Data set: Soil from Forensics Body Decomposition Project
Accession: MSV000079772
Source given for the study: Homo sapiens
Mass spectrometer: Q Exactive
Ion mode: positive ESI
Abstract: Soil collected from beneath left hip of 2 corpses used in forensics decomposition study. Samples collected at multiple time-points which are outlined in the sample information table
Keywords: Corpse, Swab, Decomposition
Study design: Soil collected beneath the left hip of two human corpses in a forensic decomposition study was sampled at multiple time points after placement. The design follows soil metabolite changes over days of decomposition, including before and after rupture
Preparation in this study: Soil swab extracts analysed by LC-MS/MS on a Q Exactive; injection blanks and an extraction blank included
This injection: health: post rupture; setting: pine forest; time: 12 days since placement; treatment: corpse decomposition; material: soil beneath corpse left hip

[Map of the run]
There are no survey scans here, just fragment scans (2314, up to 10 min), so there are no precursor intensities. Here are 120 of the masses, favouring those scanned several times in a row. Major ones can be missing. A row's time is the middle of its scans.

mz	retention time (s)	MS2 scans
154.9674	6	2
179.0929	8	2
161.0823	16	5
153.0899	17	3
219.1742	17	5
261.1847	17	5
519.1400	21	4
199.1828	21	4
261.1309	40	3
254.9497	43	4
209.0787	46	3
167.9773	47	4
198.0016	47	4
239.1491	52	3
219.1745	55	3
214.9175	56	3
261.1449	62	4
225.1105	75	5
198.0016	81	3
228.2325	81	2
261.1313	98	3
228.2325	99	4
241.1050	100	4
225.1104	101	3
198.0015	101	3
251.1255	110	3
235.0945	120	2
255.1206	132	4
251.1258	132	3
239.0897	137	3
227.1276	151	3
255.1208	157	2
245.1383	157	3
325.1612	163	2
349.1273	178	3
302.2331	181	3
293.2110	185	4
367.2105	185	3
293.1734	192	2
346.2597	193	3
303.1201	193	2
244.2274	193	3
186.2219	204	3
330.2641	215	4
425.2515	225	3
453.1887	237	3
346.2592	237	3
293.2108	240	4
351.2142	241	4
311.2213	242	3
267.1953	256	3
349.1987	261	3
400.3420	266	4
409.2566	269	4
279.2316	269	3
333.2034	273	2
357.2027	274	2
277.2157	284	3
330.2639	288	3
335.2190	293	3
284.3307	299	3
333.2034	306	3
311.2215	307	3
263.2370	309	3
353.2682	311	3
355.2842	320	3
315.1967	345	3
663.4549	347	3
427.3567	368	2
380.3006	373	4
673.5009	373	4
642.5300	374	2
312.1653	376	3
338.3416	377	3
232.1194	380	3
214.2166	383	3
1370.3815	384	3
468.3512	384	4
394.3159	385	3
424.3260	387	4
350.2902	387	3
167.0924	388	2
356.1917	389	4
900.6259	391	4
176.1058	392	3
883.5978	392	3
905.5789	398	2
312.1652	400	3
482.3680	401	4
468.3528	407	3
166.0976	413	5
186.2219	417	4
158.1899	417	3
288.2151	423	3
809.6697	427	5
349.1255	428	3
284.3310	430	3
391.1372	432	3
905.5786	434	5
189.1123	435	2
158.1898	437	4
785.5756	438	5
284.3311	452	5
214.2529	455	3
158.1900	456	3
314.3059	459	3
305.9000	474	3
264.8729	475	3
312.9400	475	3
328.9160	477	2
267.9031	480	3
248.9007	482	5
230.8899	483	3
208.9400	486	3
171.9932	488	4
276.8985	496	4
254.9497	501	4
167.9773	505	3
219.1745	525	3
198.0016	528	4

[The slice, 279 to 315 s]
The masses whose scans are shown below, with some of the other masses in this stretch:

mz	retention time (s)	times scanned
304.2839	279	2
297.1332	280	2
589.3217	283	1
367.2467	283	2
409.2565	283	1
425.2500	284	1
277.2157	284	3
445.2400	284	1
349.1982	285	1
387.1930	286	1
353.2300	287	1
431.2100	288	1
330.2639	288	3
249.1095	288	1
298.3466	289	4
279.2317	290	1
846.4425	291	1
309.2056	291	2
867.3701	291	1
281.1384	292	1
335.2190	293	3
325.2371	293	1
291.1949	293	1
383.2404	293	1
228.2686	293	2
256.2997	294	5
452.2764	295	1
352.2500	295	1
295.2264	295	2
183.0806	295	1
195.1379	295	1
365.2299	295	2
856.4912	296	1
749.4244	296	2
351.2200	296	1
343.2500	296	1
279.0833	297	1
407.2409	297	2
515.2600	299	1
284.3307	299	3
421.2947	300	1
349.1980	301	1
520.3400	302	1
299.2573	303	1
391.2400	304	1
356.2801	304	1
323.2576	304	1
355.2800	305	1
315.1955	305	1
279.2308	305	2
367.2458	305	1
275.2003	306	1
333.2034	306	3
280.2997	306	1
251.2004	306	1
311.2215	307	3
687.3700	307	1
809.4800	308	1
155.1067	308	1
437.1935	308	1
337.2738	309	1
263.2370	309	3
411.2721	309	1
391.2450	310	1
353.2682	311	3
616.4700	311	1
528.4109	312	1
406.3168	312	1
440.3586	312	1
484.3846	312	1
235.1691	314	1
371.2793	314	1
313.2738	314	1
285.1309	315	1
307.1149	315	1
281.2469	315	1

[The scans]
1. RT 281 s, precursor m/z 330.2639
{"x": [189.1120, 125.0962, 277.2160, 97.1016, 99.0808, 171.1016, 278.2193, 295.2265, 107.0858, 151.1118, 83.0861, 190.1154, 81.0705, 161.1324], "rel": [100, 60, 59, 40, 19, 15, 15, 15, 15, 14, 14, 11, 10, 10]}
Likely formula C18H32O4 ([M+NH4]+, ion C18H36NO4+).
Annotated peaks: 81.0705 C6H9+; 83.0861 C6H11+; 97.1016 C7H13+; 99.0808 C6H11O+; 107.0858 C8H11+; 125.0962 C8H13O+; 151.1118 C10H15O+; 161.1324 C12H17+; 171.1016 C9H15O3+; 189.1120 C9H17O4+; 277.2160 C18H29O2+ (2 H2O + NH3 lost); 295.2265 C18H31O3+ (H2O + NH3 lost)

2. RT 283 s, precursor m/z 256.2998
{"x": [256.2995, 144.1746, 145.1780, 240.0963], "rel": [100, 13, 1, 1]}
Ion formula C17H38N+; adduct and structure open. Likely class: Organonitrogen compounds.
Annotated peaks: 144.1746 C9H22N+; 256.2995 C17H38N+ precursor

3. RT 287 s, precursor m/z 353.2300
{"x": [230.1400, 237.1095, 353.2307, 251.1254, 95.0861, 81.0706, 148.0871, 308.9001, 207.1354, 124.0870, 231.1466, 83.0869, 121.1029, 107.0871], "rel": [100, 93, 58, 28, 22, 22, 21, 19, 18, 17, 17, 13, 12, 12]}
Ion formula probably C18H34NaO5+. This ion alone may not settle the call.
Annotated peaks: 81.0706 C6H9+; 95.0861 C7H11+; 207.1354 C11H20NaO2+; 237.1095 C11H18NaO4+; 251.1254 C12H20NaO4+; 353.2307 C18H34NaO5+ precursor

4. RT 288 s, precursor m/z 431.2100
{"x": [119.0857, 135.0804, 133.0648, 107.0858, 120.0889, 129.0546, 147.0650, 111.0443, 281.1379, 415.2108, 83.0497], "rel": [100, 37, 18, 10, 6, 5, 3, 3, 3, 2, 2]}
Ion formula probably C24H31O7+.
Annotated peaks: 107.0858 C8H11+; 119.0857 C9H11+; 129.0546 C6H9O3+; 133.0648 C9H9O+; 135.0804 C9H11O+

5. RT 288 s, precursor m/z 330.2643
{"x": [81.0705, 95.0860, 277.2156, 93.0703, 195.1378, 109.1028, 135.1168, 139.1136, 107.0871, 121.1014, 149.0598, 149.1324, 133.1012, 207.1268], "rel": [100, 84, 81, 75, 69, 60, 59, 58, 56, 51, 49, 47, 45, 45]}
Ion formula C18H36NO4+; adduct and structure open.
Annotated peaks: 81.0705 C6H9+; 93.0703 C7H9+; 95.0860 C7H11+; 133.1012 C10H13+; 135.1168 C10H15+; 149.0598 C9H9O2+; 149.1324 C11H17+; 277.2156 C18H29O2+ (2 H2O + NH3 lost)

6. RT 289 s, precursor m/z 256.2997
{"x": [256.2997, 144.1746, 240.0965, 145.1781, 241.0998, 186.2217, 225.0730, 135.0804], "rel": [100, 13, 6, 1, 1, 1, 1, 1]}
Ion formula C17H38N+; adduct and structure open. Likely class: Organonitrogen compounds.
Annotated peaks: 144.1746 C9H22N+; 186.2217 C12H28N+ (C5H10 lost); 256.2997 C17H38N+ precursor

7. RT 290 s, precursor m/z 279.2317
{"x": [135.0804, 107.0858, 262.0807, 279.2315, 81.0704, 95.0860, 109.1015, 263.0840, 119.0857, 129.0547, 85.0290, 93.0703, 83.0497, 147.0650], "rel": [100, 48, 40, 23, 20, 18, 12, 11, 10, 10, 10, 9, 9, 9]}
Ion formula C18H31O2+; adduct and structure open.
Annotated peaks: 81.0704 C6H9+; 83.0497 C5H7O+; 85.0290 C4H5O2+; 93.0703 C7H9+; 95.0860 C7H11+; 107.0858 C8H11+; 109.1015 C8H13+; 119.0857 C9H11+; 135.0804 C9H11O+; 279.2315 C18H31O2+ precursor

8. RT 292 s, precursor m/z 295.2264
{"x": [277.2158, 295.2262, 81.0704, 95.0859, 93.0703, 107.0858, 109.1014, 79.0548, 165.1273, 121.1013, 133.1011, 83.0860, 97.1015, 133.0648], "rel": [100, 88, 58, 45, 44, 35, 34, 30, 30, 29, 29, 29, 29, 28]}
Ion formula C18H31O3+; adduct and structure open.
Annotated peaks: 79.0548 C6H7+; 81.0704 C6H9+; 83.0860 C6H11+; 93.0703 C7H9+; 95.0859 C7H11+; 97.1015 C7H13+; 107.0858 C8H11+; 109.1014 C8H13+; 133.0648 C9H9O+; 133.1011 C10H13+; 165.1273 C11H17O+; 277.2158 C18H29O2+ (H2O lost); 295.2262 C18H31O3+ precursor

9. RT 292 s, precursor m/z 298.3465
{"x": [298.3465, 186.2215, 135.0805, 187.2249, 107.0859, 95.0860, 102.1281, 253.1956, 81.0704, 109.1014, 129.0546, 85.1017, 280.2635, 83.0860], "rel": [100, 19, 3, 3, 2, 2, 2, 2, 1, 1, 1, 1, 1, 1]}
Ion formula C20H44N+; adduct and structure open. Likely class: Organonitrogen compounds.
Annotated peaks: 83.0860 C6H11+; 85.1017 C6H13+; 102.1281 C6H16N+; 186.2215 C12H28N+; 298.3465 C20H44N+ precursor

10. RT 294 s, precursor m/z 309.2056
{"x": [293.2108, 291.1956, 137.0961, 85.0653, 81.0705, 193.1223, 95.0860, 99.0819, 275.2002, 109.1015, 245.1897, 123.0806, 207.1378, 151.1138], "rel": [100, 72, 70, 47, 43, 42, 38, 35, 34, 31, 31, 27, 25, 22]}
Ion formula C18H29O4+; adduct and structure open.
Annotated peaks: 81.0705 C6H9+; 85.0653 C5H9O+; 95.0860 C7H11+; 109.1015 C8H13+; 123.0806 C8H11O+; 137.0961 C9H13O+; 193.1223 C12H17O2+; 207.1378 C13H19O2+; 245.1897 C17H25O+ (CH2O2 + H2O lost); 291.1956 C18H27O3+ (H2O lost)

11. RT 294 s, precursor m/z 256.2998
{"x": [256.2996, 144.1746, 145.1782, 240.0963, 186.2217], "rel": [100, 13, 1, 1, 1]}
Ion formula C17H38N+; adduct and structure open.
Annotated peaks: 144.1746 C9H22N+; 186.2217 C12H28N+ (C5H10 lost); 256.2996 C17H38N+ precursor

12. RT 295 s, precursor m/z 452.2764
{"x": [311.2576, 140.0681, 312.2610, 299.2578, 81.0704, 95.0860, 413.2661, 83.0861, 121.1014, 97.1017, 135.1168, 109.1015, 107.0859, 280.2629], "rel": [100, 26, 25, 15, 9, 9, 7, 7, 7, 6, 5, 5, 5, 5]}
Level 3: LPE 16:1 | C21H42NO7P | [M+H]+.
Annotated peaks: 81.0704 C6H9+; 83.0861 C6H11+; 95.0860 C7H11+; 97.1017 C7H13+; 107.0859 C8H11+; 109.1015 C8H13+; 135.1168 C10H15+; 280.2629 C18H34NO+; 299.2578 C18H35O3+; 311.2576 C19H35O3+; 413.2661 C19H42O7P+ (C2HN lost)

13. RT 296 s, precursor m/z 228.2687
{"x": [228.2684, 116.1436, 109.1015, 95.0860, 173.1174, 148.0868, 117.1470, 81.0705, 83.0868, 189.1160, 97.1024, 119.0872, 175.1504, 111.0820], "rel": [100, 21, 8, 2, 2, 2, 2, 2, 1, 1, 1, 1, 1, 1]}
Ion formula C15H34N+; adduct and structure open. This scan alone may not settle the call.
Annotated peaks: 116.1436 C7H18N+; 228.2684 C15H34N+ precursor

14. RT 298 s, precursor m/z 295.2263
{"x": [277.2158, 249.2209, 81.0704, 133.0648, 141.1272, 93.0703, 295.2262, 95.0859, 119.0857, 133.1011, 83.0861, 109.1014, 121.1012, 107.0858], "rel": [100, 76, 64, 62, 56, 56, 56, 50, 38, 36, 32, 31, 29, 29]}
Likely formula C18H30O3 ([M+H]+, ion C18H31O3+).
Annotated peaks: 81.0704 C6H9+; 83.0861 C6H11+; 93.0703 C7H9+; 95.0859 C7H11+; 107.0858 C8H11+; 109.1014 C8H13+; 119.0857 C9H11+; 133.0648 C9H9O+; 133.1011 C10H13+; 141.1272 C9H17O+; 249.2209 C17H29O+ (CH2O2 lost); 277.2158 C18H29O2+ (H2O lost); 295.2262 C18H31O3+ precursor
Chance of each structure for C18H30O3 [M+H]+: 13-(3-oxocyclopenten-1-yl)tridecanoic acid, O=C(O)CCCCCCCCCCCCC1=CC(=O)CC1: 0.08; CCCCCC1=C(CCCCCCCC(=O)O)CCC1=O (in silico): 0.04; 8-((1R,5S)-2-oxo-5-pentylcyclopent-3-en-1-yl)octanoic acid, CCCCCC1C=CC(=O)C1CCCCCCCC(=O)O: 0.04; none of these: 0.84

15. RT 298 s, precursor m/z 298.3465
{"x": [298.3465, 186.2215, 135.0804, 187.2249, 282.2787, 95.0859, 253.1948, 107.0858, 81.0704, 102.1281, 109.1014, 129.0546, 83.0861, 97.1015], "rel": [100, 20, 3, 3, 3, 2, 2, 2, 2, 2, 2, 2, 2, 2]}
Ion formula probably C20H44N+.
Annotated peaks: 83.0861 C6H11+; 97.1015 C7H13+; 102.1281 C6H16N+; 186.2215 C12H28N+; 298.3465 C20H44N+ precursor

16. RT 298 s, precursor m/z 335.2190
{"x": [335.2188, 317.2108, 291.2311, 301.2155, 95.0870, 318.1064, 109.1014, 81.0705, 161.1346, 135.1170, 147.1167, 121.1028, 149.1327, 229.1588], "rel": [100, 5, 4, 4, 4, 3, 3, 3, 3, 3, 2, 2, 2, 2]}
This mass peaks at the same time as that of scan 1, and together they fit one molecule, C18H32O4, as [M+NH4]+ there and [M+Na]+ here. Tentatively the lipid FA 18:2;O2 (C18H32O4, [M+Na]+).

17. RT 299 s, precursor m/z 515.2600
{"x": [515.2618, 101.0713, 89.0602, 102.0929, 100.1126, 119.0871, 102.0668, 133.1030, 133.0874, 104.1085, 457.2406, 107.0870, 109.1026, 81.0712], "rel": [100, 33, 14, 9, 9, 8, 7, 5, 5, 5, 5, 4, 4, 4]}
By mass alone: 101.0713 C4H9N2O+, 100.1126 C6H14N+, 89.0602 C4H9O2+.

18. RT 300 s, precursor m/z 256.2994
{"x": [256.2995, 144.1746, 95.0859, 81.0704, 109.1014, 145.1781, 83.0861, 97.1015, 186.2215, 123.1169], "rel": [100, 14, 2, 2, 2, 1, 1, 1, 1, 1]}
Ion formula C17H38N+; adduct and structure open.
Annotated peaks: 83.0861 C6H11+; 97.1015 C7H13+; 144.1746 C9H22N+; 186.2215 C12H28N+ (C5H10 lost); 256.2995 C17H38N+ precursor

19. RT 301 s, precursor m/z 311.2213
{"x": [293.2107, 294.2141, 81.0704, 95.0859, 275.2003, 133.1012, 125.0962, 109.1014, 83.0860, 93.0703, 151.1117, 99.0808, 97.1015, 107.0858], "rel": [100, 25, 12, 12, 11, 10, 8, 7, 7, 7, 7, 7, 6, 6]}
Ion formula C18H31O4+; adduct and structure open.
Annotated peaks: 81.0704 C6H9+; 83.0860 C6H11+; 93.0703 C7H9+; 95.0859 C7H11+; 97.1015 C7H13+; 99.0808 C6H11O+; 107.0858 C8H11+; 109.1014 C8H13+; 125.0962 C8H13O+; 133.1012 C10H13+; 151.1117 C10H15O+; 275.2003 C18H27O2+ (2 H2O lost); 293.2107 C18H29O3+ (H2O lost)

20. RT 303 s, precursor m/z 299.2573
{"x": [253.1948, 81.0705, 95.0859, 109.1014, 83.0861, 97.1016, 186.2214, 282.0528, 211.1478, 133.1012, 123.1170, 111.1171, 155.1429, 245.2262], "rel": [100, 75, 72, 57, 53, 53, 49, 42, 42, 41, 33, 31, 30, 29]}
Likely formula C18H34O3 ([M+H]+, ion C18H35O3+).
Annotated peaks: 81.0705 C6H9+; 83.0861 C6H11+; 95.0859 C7H11+; 97.1016 C7H13+; 109.1014 C8H13+; 111.1171 C8H15+; 123.1170 C9H15+; 133.1012 C10H13+; 155.1429 C10H19O+; 245.2262 C18H29+ (3 H2O lost)
Chance of each structure for C18H34O3 [M+H]+: FA 18:1+1O, CCCCCCCCC1OC1CCCCCCCC(=O)O: 0.09; 9-Oxooctadecanoic acid, CCCCCCCCCC(=O)CCCCCCCC(=O)O: 0.04; none of these: 0.87

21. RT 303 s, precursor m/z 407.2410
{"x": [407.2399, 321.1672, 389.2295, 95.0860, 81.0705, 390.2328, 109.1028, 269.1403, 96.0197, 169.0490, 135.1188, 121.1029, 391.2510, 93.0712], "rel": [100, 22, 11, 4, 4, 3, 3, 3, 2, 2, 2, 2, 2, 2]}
By mass alone: 95.0860 C7H11+, 81.0705 C6H9+.

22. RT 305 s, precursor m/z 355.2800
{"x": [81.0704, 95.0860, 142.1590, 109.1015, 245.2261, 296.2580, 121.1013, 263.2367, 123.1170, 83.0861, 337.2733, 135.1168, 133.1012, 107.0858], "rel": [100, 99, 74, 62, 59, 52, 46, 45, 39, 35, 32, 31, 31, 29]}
By mass alone: 142.1590 C9H20N+, 135.1168 C10H15+, 133.1012 C10H13+, 123.1170 C9H15+, 109.1015 C8H13+, 107.0858 C8H11+, 95.0860 C7H11+, 83.0861 C6H11+, 81.0704 C6H9+.

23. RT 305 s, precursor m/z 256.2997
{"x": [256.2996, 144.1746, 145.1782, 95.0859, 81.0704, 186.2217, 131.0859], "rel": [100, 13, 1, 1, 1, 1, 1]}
Ion formula C17H38N+; adduct and structure open. Likely class: Organonitrogen compounds. This scan alone may not settle the call.
Annotated peaks: 144.1746 C9H22N+; 186.2217 C12H28N+ (C5H10 lost); 256.2996 C17H38N+ precursor

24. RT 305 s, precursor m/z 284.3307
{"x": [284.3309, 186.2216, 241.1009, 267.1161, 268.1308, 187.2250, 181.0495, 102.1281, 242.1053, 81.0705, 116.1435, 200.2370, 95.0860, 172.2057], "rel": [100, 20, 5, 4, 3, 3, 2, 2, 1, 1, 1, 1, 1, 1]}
Ion formula C19H42N+; adduct and structure open.
Annotated peaks: 102.1281 C6H16N+; 186.2216 C12H28N+ (C7H14 lost); 284.3309 C19H42N+ precursor

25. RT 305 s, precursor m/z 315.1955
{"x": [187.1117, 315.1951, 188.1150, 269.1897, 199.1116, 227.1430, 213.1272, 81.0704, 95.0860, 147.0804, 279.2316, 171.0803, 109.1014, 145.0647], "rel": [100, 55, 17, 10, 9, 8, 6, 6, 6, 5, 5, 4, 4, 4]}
[M+H]+ of 1,4a-dimethyl-9-oxo-7-propan-2-yl-3,4,10,10a-tetrahydro-2H-phenanthrene-1-carboxylic acid (C20H26O3); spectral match. CC(C)c1ccc2c(c1)C(=O)CC1C(C)(C(=O)O)CCCC21C A positional isomer or stereoisomer could give the same spectrum.
Annotated peaks: 145.0647 C10H9O+; 147.0804 C10H11O+; 171.0803 C12H11O+; 187.1117 C13H15O+; 199.1116 C14H15O+; 213.1272 C15H17O+; 227.1430 C16H19O+ (C4H8O2 lost); 269.1897 C19H25O+ (CH2O2 lost); 315.1951 C20H27O3+ precursor

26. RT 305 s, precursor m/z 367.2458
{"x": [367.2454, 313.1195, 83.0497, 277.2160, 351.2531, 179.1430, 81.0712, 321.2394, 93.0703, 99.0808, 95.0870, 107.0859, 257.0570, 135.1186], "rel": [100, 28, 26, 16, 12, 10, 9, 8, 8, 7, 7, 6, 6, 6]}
Likely formula C19H36O5 ([M+Na]+, ion C19H36NaO5+).
Annotated peaks: 83.0497 C5H7O+; 93.0703 C7H9+; 99.0808 C6H11O+; 107.0859 C8H11+; 179.1430 C12H19O+; 321.2394 C18H34NaO3+ (CH2O2 lost); 367.2454 C19H36NaO5+ precursor

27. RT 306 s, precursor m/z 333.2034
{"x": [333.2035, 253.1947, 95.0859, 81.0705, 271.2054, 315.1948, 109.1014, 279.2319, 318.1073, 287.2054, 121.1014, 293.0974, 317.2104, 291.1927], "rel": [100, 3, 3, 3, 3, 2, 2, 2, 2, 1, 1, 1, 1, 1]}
Ion formula probably C18H30NaO4+.
Annotated peaks: 81.0705 C6H9+; 95.0859 C7H11+; 109.1014 C8H13+; 271.2054 C17H28NaO+ (CH2O3 lost); 291.1927 C16H28NaO3+ (C2H2O lost); 315.1948 C18H28NaO3+ (H2O lost); 333.2035 C18H30NaO4+ precursor

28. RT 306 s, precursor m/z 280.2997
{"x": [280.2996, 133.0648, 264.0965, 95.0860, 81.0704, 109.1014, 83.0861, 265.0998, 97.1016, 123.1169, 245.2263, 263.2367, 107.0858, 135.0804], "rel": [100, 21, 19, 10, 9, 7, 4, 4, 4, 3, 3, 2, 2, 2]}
Ion formula probably C19H38N+.

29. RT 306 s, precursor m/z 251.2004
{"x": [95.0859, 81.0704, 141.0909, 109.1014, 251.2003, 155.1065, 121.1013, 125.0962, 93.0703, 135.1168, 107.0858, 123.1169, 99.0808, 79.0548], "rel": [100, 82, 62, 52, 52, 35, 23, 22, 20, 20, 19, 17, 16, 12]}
Ion formula C16H27O2+; adduct and structure open.
Annotated peaks: 79.0548 C6H7+; 81.0704 C6H9+; 93.0703 C7H9+; 95.0859 C7H11+; 99.0808 C6H11O+; 107.0858 C8H11+; 109.1014 C8H13+; 123.1169 C9H15+; 125.0962 C8H13O+; 135.1168 C10H15+; 141.0909 C8H13O2+; 155.1065 C9H15O2+ (C7H12 lost); 251.2003 C16H27O2+ precursor

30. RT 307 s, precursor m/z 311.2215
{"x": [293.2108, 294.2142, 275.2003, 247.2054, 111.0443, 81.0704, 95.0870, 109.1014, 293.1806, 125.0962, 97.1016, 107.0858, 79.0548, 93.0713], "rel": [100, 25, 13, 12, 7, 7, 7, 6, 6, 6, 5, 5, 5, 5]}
Ion formula C18H31O4+; adduct and structure open.
Annotated peaks: 79.0548 C6H7+; 81.0704 C6H9+; 97.1016 C7H13+; 107.0858 C8H11+; 109.1014 C8H13+; 111.0443 C6H7O2+; 125.0962 C8H13O+; 247.2054 C17H27O+ (CH2O2 + H2O lost); 275.2003 C18H27O2+ (2 H2O lost); 293.2108 C18H29O3+ (H2O lost)

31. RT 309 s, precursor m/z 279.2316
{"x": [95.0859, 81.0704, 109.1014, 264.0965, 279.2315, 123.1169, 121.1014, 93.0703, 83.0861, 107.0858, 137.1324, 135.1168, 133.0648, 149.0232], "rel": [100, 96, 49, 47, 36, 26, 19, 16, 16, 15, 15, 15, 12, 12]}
Ion formula C18H31O2+; adduct and structure open. Likely class: Fatty Acyls.
Annotated peaks: 81.0704 C6H9+; 83.0861 C6H11+; 93.0703 C7H9+; 95.0859 C7H11+; 107.0858 C8H11+; 109.1014 C8H13+; 123.1169 C9H15+; 133.0648 C9H9O+; 135.1168 C10H15+; 137.1324 C10H17+; 279.2315 C18H31O2+ precursor

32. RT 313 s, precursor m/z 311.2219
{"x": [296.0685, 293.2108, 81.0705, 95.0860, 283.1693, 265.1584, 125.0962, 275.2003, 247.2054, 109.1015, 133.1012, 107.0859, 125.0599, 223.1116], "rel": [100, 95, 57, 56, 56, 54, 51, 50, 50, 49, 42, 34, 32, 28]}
Ion formula C18H31O4+; adduct and structure open.
Annotated peaks: 81.0705 C6H9+; 95.0860 C7H11+; 107.0859 C8H11+; 109.1015 C8H13+; 125.0599 C7H9O2+; 125.0962 C8H13O+; 133.1012 C10H13+; 247.2054 C17H27O+ (CH2O2 + H2O lost); 275.2003 C18H27O2+ (2 H2O lost); 293.2108 C18H29O3+ (H2O lost)

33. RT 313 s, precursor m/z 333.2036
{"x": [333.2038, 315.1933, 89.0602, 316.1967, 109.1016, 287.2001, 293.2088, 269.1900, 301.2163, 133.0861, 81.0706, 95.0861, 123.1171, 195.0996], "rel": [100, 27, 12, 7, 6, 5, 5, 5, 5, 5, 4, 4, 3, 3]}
Ion formula probably C18H30NaO4+.
Annotated peaks: 81.0706 C6H9+; 95.0861 C7H11+; 109.1016 C8H13+; 123.1171 C9H15+; 195.0996 C9H16NaO3+; 287.2001 C17H28NaO2+ (CH2O2 lost); 315.1933 C18H28NaO3+ (H2O lost); 333.2038 C18H30NaO4+ precursor

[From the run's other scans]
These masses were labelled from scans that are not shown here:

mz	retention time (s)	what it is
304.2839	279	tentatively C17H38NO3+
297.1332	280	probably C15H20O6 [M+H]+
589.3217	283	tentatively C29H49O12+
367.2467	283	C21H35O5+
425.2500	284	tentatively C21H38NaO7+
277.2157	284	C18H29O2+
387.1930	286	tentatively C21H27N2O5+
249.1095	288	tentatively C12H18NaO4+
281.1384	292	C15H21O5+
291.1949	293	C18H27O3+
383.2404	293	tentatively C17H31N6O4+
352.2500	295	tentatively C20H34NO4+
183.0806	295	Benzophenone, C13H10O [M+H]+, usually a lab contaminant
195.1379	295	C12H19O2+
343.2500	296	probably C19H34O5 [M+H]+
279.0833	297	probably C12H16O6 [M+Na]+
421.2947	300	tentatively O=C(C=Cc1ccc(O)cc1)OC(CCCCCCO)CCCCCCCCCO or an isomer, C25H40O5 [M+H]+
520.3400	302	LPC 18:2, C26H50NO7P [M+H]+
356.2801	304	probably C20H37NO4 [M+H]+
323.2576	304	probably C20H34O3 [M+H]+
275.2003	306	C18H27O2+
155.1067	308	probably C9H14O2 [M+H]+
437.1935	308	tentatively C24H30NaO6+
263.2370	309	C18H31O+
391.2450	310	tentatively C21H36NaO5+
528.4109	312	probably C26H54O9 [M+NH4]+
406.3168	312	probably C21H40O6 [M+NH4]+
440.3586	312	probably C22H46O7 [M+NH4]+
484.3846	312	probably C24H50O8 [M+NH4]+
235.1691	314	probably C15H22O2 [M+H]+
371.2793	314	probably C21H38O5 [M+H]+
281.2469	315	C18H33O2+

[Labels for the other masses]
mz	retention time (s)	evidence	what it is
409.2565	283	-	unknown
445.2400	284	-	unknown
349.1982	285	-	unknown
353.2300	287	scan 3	tentatively C18H34NaO5+
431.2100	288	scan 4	tentatively C24H31O7+
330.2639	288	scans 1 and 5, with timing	probably [M+NH4]+ of the molecule that gives 335.2190 (tentatively FA 18:2;O2)
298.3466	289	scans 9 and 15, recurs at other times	C20H44N+ (perhaps background, or a peak's tail)
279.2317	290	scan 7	C18H31O2+
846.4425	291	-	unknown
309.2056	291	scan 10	C18H29O4+
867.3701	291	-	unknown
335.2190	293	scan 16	tentatively FA 18:2;O2, C18H32O4 [M+Na]+
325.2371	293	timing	probably [M+H-H2O]+ of the molecule that gives 343.2500 (C19H34O5)
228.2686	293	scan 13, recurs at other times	probably C15H34N+ (perhaps background, or a peak's tail)
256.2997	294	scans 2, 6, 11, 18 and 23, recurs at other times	C17H38N+ (perhaps background, or a peak's tail)
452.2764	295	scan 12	LPE 16:1, C21H42NO7P [M+H]+
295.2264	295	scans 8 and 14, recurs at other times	probably C18H30O3 [M+H]+ (perhaps background, or a peak's tail)
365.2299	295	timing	probably [M+Na]+ of the molecule that gives 343.2500 (C19H34O5)
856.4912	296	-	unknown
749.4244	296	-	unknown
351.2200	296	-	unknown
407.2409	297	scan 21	unknown
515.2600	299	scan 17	unknown
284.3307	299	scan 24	C19H42N+
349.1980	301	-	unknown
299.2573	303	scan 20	probably C18H34O3 [M+H]+
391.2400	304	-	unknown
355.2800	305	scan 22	unknown
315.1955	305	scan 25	putatively 1,4a-dimethyl-9-oxo-7-propan-2-yl-3,4,10,10a-tetrahydro-2H-phenanthrene-1-carboxylic acid, C20H26O3 [M+H]+
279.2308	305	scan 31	C18H31O2+
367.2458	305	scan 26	probably C19H36O5 [M+Na]+
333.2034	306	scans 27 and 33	tentatively C18H30NaO4+
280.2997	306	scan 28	tentatively C19H38N+
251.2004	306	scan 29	C16H27O2+
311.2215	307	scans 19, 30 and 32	C18H31O4+
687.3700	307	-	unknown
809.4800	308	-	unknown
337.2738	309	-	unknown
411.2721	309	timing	probably [M+Na]+ of the molecule that gives 406.3168 (C21H40O6)
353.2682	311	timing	probably [M+H-H2O]+ of the molecule that gives 371.2793 (C21H38O5)
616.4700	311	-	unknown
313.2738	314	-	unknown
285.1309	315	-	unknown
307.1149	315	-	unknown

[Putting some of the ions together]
- At 293 s, 2 masses probably come from one molecule, tentatively FA 18:2;O2 (C18H32O4): 335.2190 [M+Na]+ and 330.2639 [M+NH4]+.
- At 296 s, 3 masses probably come from one molecule, C19H34O5: 343.2500 [M+H]+, 365.2299 [M+Na]+ and 325.2371 [M+H-H2O]+.
- At 312 s, 2 masses probably come from one molecule, C21H40O6: 406.3168 [M+NH4]+ and 411.2721 [M+Na]+.
- At 314 s, 2 masses probably come from one molecule, C21H38O5: 371.2793 [M+H]+ and 353.2682 [M+H-H2O]+.